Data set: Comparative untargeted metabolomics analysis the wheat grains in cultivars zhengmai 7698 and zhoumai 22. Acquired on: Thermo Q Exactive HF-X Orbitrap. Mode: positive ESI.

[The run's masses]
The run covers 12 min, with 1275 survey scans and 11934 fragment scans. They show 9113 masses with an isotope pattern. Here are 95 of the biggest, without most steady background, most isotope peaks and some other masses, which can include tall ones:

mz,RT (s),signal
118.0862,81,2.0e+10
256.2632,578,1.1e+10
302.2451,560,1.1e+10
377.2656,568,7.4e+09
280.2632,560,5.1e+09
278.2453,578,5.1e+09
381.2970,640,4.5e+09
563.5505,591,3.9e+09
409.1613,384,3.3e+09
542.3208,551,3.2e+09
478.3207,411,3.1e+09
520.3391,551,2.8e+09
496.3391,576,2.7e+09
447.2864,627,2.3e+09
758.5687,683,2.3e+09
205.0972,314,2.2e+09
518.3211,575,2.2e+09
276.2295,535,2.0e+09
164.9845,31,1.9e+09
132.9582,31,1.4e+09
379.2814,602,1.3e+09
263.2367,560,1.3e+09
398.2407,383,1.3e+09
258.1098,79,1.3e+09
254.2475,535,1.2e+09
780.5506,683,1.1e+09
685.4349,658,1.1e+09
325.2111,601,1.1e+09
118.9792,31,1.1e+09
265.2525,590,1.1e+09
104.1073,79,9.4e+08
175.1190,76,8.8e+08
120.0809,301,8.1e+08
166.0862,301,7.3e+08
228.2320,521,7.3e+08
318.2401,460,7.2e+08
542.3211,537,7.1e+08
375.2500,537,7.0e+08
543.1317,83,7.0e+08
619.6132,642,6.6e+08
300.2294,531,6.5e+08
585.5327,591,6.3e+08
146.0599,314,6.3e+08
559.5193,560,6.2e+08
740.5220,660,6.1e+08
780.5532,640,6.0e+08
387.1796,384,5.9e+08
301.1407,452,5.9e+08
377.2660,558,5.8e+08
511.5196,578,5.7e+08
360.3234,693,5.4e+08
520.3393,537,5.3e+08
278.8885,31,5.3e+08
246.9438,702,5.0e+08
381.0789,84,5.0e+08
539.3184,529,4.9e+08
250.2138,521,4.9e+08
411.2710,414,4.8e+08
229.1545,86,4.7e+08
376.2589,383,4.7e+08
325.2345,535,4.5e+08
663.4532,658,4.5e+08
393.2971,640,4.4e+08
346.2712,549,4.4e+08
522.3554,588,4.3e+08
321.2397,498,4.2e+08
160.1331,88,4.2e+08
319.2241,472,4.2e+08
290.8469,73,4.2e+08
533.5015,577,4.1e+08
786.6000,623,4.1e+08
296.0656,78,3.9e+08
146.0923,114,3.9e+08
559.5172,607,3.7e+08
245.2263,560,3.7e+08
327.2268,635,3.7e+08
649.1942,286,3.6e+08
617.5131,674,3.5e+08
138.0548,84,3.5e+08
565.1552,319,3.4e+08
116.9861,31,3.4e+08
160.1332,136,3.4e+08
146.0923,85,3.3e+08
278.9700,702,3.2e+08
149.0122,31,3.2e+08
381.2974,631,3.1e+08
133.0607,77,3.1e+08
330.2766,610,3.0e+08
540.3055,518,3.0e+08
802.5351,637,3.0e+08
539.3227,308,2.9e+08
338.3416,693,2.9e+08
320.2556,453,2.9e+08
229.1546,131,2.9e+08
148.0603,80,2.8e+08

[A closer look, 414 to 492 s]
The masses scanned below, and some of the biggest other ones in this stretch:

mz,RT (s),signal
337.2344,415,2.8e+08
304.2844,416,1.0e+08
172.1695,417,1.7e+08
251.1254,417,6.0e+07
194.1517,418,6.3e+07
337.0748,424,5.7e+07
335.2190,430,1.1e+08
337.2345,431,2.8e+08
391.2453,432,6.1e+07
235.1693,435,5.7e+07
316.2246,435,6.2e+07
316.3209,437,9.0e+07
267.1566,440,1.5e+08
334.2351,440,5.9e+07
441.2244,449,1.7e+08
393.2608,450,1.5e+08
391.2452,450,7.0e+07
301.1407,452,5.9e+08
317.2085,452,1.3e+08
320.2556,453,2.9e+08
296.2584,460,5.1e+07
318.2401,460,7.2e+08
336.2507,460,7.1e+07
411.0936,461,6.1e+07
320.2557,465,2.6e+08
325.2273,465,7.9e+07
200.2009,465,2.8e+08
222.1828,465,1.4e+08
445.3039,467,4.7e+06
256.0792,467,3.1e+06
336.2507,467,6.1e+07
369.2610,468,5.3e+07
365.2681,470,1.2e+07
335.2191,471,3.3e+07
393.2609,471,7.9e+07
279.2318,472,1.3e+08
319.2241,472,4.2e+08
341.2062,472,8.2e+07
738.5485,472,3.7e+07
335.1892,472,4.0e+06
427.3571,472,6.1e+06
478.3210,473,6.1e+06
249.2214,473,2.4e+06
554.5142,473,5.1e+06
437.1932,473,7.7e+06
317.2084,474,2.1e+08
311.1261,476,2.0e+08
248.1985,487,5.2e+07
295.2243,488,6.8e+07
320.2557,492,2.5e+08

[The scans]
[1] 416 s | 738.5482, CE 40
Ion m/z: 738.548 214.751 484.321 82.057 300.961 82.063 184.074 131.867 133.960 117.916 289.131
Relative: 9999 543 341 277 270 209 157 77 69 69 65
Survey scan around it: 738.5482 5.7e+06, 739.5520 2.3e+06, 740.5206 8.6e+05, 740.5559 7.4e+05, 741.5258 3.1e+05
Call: Best ion formula, uncertain: C40H77NNaO9+. A better scan would help confirm this.

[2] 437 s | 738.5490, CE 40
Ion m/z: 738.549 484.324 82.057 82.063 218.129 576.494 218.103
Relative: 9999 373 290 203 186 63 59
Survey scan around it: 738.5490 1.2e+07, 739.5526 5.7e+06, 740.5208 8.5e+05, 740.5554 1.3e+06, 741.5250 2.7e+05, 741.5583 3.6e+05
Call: Probably HexCer 34:1;O3, C40H77NO9, as [M+Na]+. Estimated probability 0.81.
Fragment ions: 738.549: precursor; 484.324: C24H47NNaO7+; 218.103: C9H16NO5+; 82.063: C3H9NNa+

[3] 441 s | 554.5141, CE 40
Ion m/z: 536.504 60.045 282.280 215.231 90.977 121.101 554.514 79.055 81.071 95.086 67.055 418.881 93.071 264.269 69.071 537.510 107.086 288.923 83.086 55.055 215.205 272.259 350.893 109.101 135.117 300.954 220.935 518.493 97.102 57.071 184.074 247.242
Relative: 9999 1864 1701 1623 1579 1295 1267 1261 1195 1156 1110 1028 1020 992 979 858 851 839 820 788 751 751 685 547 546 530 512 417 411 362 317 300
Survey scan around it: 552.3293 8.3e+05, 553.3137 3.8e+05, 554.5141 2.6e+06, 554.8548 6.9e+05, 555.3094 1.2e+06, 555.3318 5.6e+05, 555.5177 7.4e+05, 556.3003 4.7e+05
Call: Probably Cer 34:1;O3, C34H67NO4, as [M+H]+. Estimated probability 0.83.
Fragment ions: 554.514: precursor; 536.504: C34H66NO3+ (H2O lost); 518.493: C34H64NO2+ (2 H2O lost); 282.280: C18H36NO+; 272.259: C16H34NO2+; 264.269: C18H34N+; 135.117: C10H15+; 121.101: C9H13+; 109.101: C8H13+; 107.086: C8H11+; 97.102: C7H13+; 95.086: C7H11+; 93.071: C7H9+; 83.086: C6H11+; 81.071: C6H9+; 79.055: C6H7+; 69.071: C5H9+; 67.055: C5H7+; 60.045: C2H6NO+; 55.055: C4H7+

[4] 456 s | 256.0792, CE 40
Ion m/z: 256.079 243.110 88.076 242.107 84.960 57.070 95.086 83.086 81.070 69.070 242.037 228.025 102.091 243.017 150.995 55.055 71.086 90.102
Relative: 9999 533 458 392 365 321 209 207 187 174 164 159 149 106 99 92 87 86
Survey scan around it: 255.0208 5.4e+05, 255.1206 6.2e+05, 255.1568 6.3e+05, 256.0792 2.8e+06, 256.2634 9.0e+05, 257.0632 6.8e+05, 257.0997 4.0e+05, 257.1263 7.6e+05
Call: Low-mass fragments fit 102.091 C5H12NO+, 90.102 C3H12N3+, 88.076 C4H10NO+, 71.086 C5H11+, 69.070 C5H9+, 57.070 C4H9+, 55.055 C4H7+.

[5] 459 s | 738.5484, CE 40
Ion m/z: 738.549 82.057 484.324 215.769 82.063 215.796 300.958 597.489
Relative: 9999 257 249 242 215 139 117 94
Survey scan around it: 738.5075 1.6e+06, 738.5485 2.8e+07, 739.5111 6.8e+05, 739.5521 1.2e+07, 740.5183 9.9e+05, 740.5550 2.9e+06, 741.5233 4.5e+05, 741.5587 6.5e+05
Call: Best ion formula, uncertain: C40H77NNaO9+. A better scan would help confirm this.

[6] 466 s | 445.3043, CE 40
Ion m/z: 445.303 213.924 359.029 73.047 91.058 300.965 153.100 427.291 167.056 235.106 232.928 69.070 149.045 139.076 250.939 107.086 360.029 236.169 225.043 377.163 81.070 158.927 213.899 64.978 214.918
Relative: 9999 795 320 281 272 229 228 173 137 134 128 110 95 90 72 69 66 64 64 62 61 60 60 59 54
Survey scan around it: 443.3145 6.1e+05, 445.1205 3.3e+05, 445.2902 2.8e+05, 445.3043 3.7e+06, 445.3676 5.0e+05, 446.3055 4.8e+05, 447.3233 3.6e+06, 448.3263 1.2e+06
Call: Low-mass fragments fit 149.045 C5H9O5+, 107.086 C8H11+, 81.070 C6H9+, 69.070 C5H9+.

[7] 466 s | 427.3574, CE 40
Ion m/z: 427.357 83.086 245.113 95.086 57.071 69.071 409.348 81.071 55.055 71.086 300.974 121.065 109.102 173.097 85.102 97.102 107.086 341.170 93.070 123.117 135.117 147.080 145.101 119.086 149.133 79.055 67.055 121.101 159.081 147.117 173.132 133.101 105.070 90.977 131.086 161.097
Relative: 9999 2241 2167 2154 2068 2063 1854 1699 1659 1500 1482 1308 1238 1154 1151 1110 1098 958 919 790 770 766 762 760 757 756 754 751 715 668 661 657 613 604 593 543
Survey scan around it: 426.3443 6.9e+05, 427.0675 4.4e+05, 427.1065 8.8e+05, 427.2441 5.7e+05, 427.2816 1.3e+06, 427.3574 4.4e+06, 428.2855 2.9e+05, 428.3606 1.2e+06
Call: Ion C29H47O2+, likely [M+H]+ of C29H46O2; structure open. Estimated probability 0.70. Class: Steroids and steroid derivatives.
Fragment ions: 427.357: precursor; 409.348: C29H45O+ (H2O lost); 173.132: C13H17+; 173.097: C12H13O+; 161.097: C11H13O+; 159.081: C11H11O+; 149.133: C11H17+; 147.117: C11H15+; 147.080: C10H11O+; 145.101: C11H13+; 135.117: C10H15+; 133.101: C10H13+; 131.086: C10H11+; 123.117: C9H15+; 121.101: C9H13+; 121.065: C8H9O+; 119.086: C9H11+; 109.102: C8H13+; 107.086: C8H11+; 105.070: C8H9+; 97.102: C7H13+; 95.086: C7H11+; 93.070: C7H9+; 85.102: C6H13+; 83.086: C6H11+; 81.071: C6H9+; 79.055: C6H7+; 71.086: C5H11+; 69.071: C5H9+; 67.055: C5H7+; 57.071: C4H9+; 55.055: C4H7+
Candidates, with the chance of each: Stigmast-4-ene-3,6-dione, CCC(CCC(C)C1CCC2C3CC(=O)C4=CC(=O)CCC4(C)C3CCC12C)C(C)C as [M+H]+: 39%; CCC(CCC(C)C1CCC2C3COC(=O)C4CC(O)C(O)CC4(C)C3CCC12C)C(C)C as [M+H-2H2O]+: 8%; something else: 53%

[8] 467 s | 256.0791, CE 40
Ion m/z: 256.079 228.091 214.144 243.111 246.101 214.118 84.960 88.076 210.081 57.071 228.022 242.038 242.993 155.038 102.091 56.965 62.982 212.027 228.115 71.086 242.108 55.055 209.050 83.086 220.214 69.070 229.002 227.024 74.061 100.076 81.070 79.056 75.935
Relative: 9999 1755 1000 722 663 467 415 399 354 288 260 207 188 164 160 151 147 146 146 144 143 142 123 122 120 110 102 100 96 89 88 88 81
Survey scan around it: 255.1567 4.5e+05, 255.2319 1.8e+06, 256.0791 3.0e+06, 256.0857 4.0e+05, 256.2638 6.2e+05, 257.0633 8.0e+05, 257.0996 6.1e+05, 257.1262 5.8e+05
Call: Low-mass fragments fit 102.091 C5H12NO+, 100.076 C5H10NO+, 88.076 C4H10NO+, 71.086 C5H11+, 69.070 C5H9+, 57.071 C4H9+, 55.055 C4H7+.

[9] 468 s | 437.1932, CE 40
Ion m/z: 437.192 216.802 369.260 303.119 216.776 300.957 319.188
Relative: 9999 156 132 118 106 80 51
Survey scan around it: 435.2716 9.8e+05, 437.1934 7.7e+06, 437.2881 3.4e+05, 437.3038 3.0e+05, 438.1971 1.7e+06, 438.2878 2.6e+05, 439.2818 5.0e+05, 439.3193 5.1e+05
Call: Best ion formula, uncertain: C24H30NaO6+. A better scan would help confirm this.

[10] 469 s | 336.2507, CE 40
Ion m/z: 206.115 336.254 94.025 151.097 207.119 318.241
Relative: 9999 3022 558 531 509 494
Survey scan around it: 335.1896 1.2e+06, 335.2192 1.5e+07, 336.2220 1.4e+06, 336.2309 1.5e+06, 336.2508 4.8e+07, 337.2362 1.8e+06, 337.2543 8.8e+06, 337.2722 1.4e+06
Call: Best ion formula, uncertain: C18H35NNaO3+. Another ion of the same compound would help confirm this. Estimated probability 0.89.
Fragment ions: 336.254: precursor; 318.241: C18H33NNaO2+ (H2O lost); 206.115: C10H17NNaO2+

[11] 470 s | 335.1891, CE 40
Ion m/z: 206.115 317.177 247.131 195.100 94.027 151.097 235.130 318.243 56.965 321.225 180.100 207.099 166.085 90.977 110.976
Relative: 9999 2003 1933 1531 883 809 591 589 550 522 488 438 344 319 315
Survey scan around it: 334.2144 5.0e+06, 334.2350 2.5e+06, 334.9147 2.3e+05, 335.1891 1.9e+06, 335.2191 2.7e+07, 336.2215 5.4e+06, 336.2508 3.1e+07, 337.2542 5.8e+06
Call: Candidate ion formulas, none certain: C16H31O5S+ 0.09. Low-mass fragments fit 151.097 C6H15O4+. The spectrum may be mixed.

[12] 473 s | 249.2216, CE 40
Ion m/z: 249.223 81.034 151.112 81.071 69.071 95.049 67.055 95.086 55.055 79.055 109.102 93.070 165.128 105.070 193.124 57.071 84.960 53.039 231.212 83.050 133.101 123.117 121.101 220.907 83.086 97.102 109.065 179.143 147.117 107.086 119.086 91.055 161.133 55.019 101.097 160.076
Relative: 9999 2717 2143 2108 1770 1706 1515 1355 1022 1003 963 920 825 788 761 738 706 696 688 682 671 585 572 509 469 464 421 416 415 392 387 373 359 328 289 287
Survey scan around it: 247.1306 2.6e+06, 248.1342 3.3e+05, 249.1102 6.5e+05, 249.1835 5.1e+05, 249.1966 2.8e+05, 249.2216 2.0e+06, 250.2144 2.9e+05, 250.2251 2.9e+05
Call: Ion formula C17H29O+; adduct and structure open. Estimated probability 1.00.
Fragment ions: 249.223: precursor; 231.212: C17H27+ (H2O lost); 179.143: C12H19O+ (C5H10 lost); 165.128: C11H17O+ (C6H12 lost); 161.133: C12H17+ (C5H12O lost); 151.112: C10H15O+ (C7H14 lost); 147.117: C11H15+; 133.101: C10H13+; 123.117: C9H15+; 121.101: C9H13+; 119.086: C9H11+; 109.102: C8H13+; 109.065: C7H9O+; 107.086: C8H11+; 105.070: C8H9+; 101.097: C6H13O+; 97.102: C7H13+; 95.086: C7H11+; 95.049: C6H7O+; 93.070: C7H9+; 91.055: C7H7+; 83.086: C6H11+; 83.050: C5H7O+; 81.071: C6H9+; 81.034: C5H5O+; 79.055: C6H7+; 69.071: C5H9+; 67.055: C5H7+; 57.071: C4H9+; 55.055: C4H7+; 55.019: C3H3O+; 53.039: C4H5+

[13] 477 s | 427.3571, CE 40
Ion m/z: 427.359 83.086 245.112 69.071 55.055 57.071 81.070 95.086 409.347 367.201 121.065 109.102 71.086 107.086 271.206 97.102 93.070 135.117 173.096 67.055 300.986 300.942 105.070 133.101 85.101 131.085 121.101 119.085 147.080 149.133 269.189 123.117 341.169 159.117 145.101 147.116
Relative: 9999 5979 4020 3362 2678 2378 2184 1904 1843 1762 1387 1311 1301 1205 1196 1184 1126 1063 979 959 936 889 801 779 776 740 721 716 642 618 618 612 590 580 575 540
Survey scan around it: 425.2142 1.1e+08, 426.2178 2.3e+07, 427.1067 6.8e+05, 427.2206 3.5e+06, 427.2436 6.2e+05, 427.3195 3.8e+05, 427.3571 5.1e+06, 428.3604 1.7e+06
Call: Ion C29H47O2+, likely [M+H]+ of C29H46O2; structure open. Estimated probability 0.90. Class: Steroids and steroid derivatives.
Fragment ions: 427.359: precursor; 409.347: C29H45O+ (H2O lost); 271.206: C19H27O+; 173.096: C12H13O+; 159.117: C12H15+; 149.133: C11H17+; 147.116: C11H15+; 147.080: C10H11O+; 145.101: C11H13+; 135.117: C10H15+; 133.101: C10H13+; 131.085: C10H11+; 123.117: C9H15+; 121.101: C9H13+; 121.065: C8H9O+; 119.085: C9H11+; 109.102: C8H13+; 107.086: C8H11+; 105.070: C8H9+; 97.102: C7H13+; 95.086: C7H11+; 93.070: C7H9+; 85.101: C6H13+; 83.086: C6H11+; 81.070: C6H9+; 71.086: C5H11+; 69.071: C5H9+; 67.055: C5H7+; 57.071: C4H9+; 55.055: C4H7+
Candidates for C29H46O2 [M+H]+, with the chance of each: 6-Hydroxystigmasta-4,22-dien-3-one, CCC(C=CC(C)C1CCC2C3CC(O)C4=CC(=O)CCC4(C)C3CCC12C)C(C)C: 10%; 7-Oxostigmasterol, CCC(C=CC(C)C1CCC2C3C(=O)C=C4CC(O)CCC4(C)C3CCC12C)C(C)C: 10%; CCC(C=CC(C)C1CCC2C3CC(=O)C4CC5OC5CC4(C)C3CCC12C)C(C)C: 7%; CCC(C=CC(C)C1CCC2C3CC=C4CC(O)CC(=O)C4(C)C3CCC12C)C(C)C: 4%; something else: 69%

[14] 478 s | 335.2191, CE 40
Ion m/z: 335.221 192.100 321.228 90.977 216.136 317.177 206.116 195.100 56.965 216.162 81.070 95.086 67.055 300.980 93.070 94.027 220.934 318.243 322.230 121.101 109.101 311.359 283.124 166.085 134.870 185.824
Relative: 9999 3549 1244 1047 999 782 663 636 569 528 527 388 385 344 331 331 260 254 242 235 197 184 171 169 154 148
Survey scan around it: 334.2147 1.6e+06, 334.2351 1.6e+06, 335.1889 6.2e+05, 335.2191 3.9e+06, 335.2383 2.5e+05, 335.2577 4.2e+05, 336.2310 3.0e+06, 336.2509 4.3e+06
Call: Best ion formula, uncertain: C18H32NaO4+. The call may need more than this one scan.

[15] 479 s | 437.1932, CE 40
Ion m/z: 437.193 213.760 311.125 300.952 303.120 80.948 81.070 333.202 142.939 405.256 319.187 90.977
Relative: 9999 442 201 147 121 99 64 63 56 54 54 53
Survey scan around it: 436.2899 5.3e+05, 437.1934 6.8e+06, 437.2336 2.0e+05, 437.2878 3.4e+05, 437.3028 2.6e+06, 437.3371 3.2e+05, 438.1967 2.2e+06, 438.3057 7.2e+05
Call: Best ion formula, uncertain: C24H30NaO6+.

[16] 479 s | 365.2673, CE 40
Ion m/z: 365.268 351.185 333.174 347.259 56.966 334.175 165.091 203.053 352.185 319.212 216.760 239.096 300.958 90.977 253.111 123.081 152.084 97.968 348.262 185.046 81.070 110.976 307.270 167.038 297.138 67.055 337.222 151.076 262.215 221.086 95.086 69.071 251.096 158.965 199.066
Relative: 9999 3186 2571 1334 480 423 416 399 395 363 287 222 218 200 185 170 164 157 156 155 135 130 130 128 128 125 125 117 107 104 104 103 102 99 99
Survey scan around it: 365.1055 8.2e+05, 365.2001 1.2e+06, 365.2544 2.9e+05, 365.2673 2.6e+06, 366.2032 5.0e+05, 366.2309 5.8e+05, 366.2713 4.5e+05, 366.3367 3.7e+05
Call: Best ion formula, uncertain: C22H37O4+. The call may need more than this one scan. The spectrum may be mixed.

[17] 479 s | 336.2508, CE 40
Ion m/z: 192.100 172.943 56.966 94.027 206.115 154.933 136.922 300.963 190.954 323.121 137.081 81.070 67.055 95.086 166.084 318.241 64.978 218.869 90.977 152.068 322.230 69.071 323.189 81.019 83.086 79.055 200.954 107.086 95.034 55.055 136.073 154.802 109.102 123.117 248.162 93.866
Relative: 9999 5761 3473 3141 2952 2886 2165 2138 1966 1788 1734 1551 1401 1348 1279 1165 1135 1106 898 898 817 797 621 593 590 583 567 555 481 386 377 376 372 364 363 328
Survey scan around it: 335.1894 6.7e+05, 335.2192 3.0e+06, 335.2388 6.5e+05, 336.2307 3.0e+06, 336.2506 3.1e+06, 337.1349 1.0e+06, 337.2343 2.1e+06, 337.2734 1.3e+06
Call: Low-mass fragments fit 137.081 C5H13O4+, 107.086 C8H11+, 95.086 C7H11+, 83.086 C6H11+, 81.070 C6H9+, 79.055 C6H7+, 69.071 C5H9+, 67.055 C5H7+. The spectrum may be mixed.

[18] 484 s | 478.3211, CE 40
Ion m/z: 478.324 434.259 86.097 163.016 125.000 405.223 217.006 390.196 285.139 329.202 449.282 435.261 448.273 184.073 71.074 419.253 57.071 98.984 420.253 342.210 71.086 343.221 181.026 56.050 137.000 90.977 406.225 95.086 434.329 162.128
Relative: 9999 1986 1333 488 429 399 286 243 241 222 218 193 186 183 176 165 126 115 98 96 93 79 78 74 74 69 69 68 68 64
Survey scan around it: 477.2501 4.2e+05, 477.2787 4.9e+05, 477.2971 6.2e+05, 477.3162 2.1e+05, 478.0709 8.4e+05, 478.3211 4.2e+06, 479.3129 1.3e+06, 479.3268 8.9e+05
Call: [M+H]+ of C33H39N3; best candidate, uncertain: CCN=C1C=CC(=C(c2ccc(N(CC)CC)cc2)c2ccc(N(CC)CC)cc2)c2ccccc21. Estimated probability 0.69.
Fragment ions: 478.324: precursor; 449.282: C31H35N3+•; 434.259: C30H32N3+ (C3H8 lost); 329.202: C23H25N2+; 285.139: C20H17N2+; 86.097: C5H12N+; 71.086: C5H11+; 57.071: C4H9+
Candidates for C33H39N3 [M+H]+, with the chance of each: CCN=C1C=CC(=C(c2ccc(N(CC)CC)cc2)c2ccc(N(CC)CC)cc2)c2ccccc21: 69%; something else: 31%

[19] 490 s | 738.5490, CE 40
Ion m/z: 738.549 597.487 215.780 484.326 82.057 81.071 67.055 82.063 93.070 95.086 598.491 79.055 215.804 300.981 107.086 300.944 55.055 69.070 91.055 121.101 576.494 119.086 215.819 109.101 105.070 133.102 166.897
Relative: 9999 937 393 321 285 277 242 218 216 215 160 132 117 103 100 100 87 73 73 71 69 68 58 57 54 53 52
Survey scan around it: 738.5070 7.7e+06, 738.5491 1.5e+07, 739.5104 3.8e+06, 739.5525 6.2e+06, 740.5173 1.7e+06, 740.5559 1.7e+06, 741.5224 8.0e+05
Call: Tentatively the lipid HexCer 34:1;O3 (C40H77NO9, [M+Na]+). Estimated probability 0.55.
Fragment ions: 738.549: precursor; 484.326: C24H47NNaO7+; 133.102: C10H13+; 121.101: C9H13+; 119.086: C9H11+; 109.101: C8H13+; 107.086: C8H11+; 105.070: C8H9+; 95.086: C7H11+; 93.070: C7H9+; 91.055: C7H7+; 82.063: C3H9NNa+; 81.071: C6H9+; 79.055: C6H7+; 69.070: C5H9+; 67.055: C5H7+; 55.055: C4H7+

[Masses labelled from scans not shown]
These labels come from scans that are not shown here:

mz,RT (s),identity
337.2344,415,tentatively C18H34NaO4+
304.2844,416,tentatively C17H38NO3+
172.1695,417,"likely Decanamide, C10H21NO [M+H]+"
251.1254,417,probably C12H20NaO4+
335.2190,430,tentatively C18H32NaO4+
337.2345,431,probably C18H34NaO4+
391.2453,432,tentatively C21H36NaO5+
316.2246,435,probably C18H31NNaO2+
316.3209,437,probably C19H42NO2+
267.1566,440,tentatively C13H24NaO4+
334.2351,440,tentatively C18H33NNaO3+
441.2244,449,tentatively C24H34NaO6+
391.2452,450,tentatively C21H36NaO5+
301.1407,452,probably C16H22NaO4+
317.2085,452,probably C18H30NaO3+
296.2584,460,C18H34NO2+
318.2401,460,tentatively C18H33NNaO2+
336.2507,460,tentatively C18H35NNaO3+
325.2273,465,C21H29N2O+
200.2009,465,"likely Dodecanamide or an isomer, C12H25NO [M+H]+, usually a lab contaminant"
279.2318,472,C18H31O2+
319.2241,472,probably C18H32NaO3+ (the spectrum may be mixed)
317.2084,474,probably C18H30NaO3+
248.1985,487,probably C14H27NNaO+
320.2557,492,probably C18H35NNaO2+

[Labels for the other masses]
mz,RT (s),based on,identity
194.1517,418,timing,probably [M+Na]+ of the molecule that gives 172.1695 (likely Decanamide)
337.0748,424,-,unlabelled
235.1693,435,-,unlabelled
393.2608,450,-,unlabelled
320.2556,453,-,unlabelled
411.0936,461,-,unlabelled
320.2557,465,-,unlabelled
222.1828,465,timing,"probably [M+Na]+ of the molecule that gives 200.2009 (likely Dodecanamide or an isomer), usually a lab contaminant"
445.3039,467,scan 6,unlabelled
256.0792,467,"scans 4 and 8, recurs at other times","unlabelled (perhaps background, or a peak's tail)"
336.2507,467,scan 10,tentatively C18H35NNaO3+
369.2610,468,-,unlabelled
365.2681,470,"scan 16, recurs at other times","tentatively C22H37O4+ (the spectrum may be mixed) (perhaps background, or a peak's tail)"
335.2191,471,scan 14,tentatively C18H32NaO4+
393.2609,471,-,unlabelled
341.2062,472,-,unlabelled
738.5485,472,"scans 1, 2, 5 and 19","likely HexCer 34:1;O3, C40H77NO9 [M+Na]+"
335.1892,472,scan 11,unlabelled
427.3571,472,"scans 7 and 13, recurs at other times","probably C29H46O2 [M+H]+ (perhaps background, or a peak's tail)"
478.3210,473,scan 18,"tentatively CCN=C1C=CC(=C(c2ccc(N(CC)CC)cc2)c2ccc(N(CC)CC)cc2)c2ccccc21, C33H39N3 [M+H]+, usually a lab contaminant"
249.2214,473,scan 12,C17H29O+
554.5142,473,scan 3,"likely Cer 34:1;O3, C34H67NO4 [M+H]+"
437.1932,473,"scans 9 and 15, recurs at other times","tentatively C24H30NaO6+ (perhaps background, or a peak's tail)"
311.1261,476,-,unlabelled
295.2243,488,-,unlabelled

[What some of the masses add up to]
- At 417 s, 2 masses probably come from one molecule, likely Decanamide (C10H21NO): 172.1695 [M+H]+ and 194.1517 [M+Na]+.
- At 465 s, 2 masses probably come from one molecule, likely Dodecanamide or an isomer (C12H25NO), usually a lab contaminant: 200.2009 [M+H]+ and 222.1828 [M+Na]+.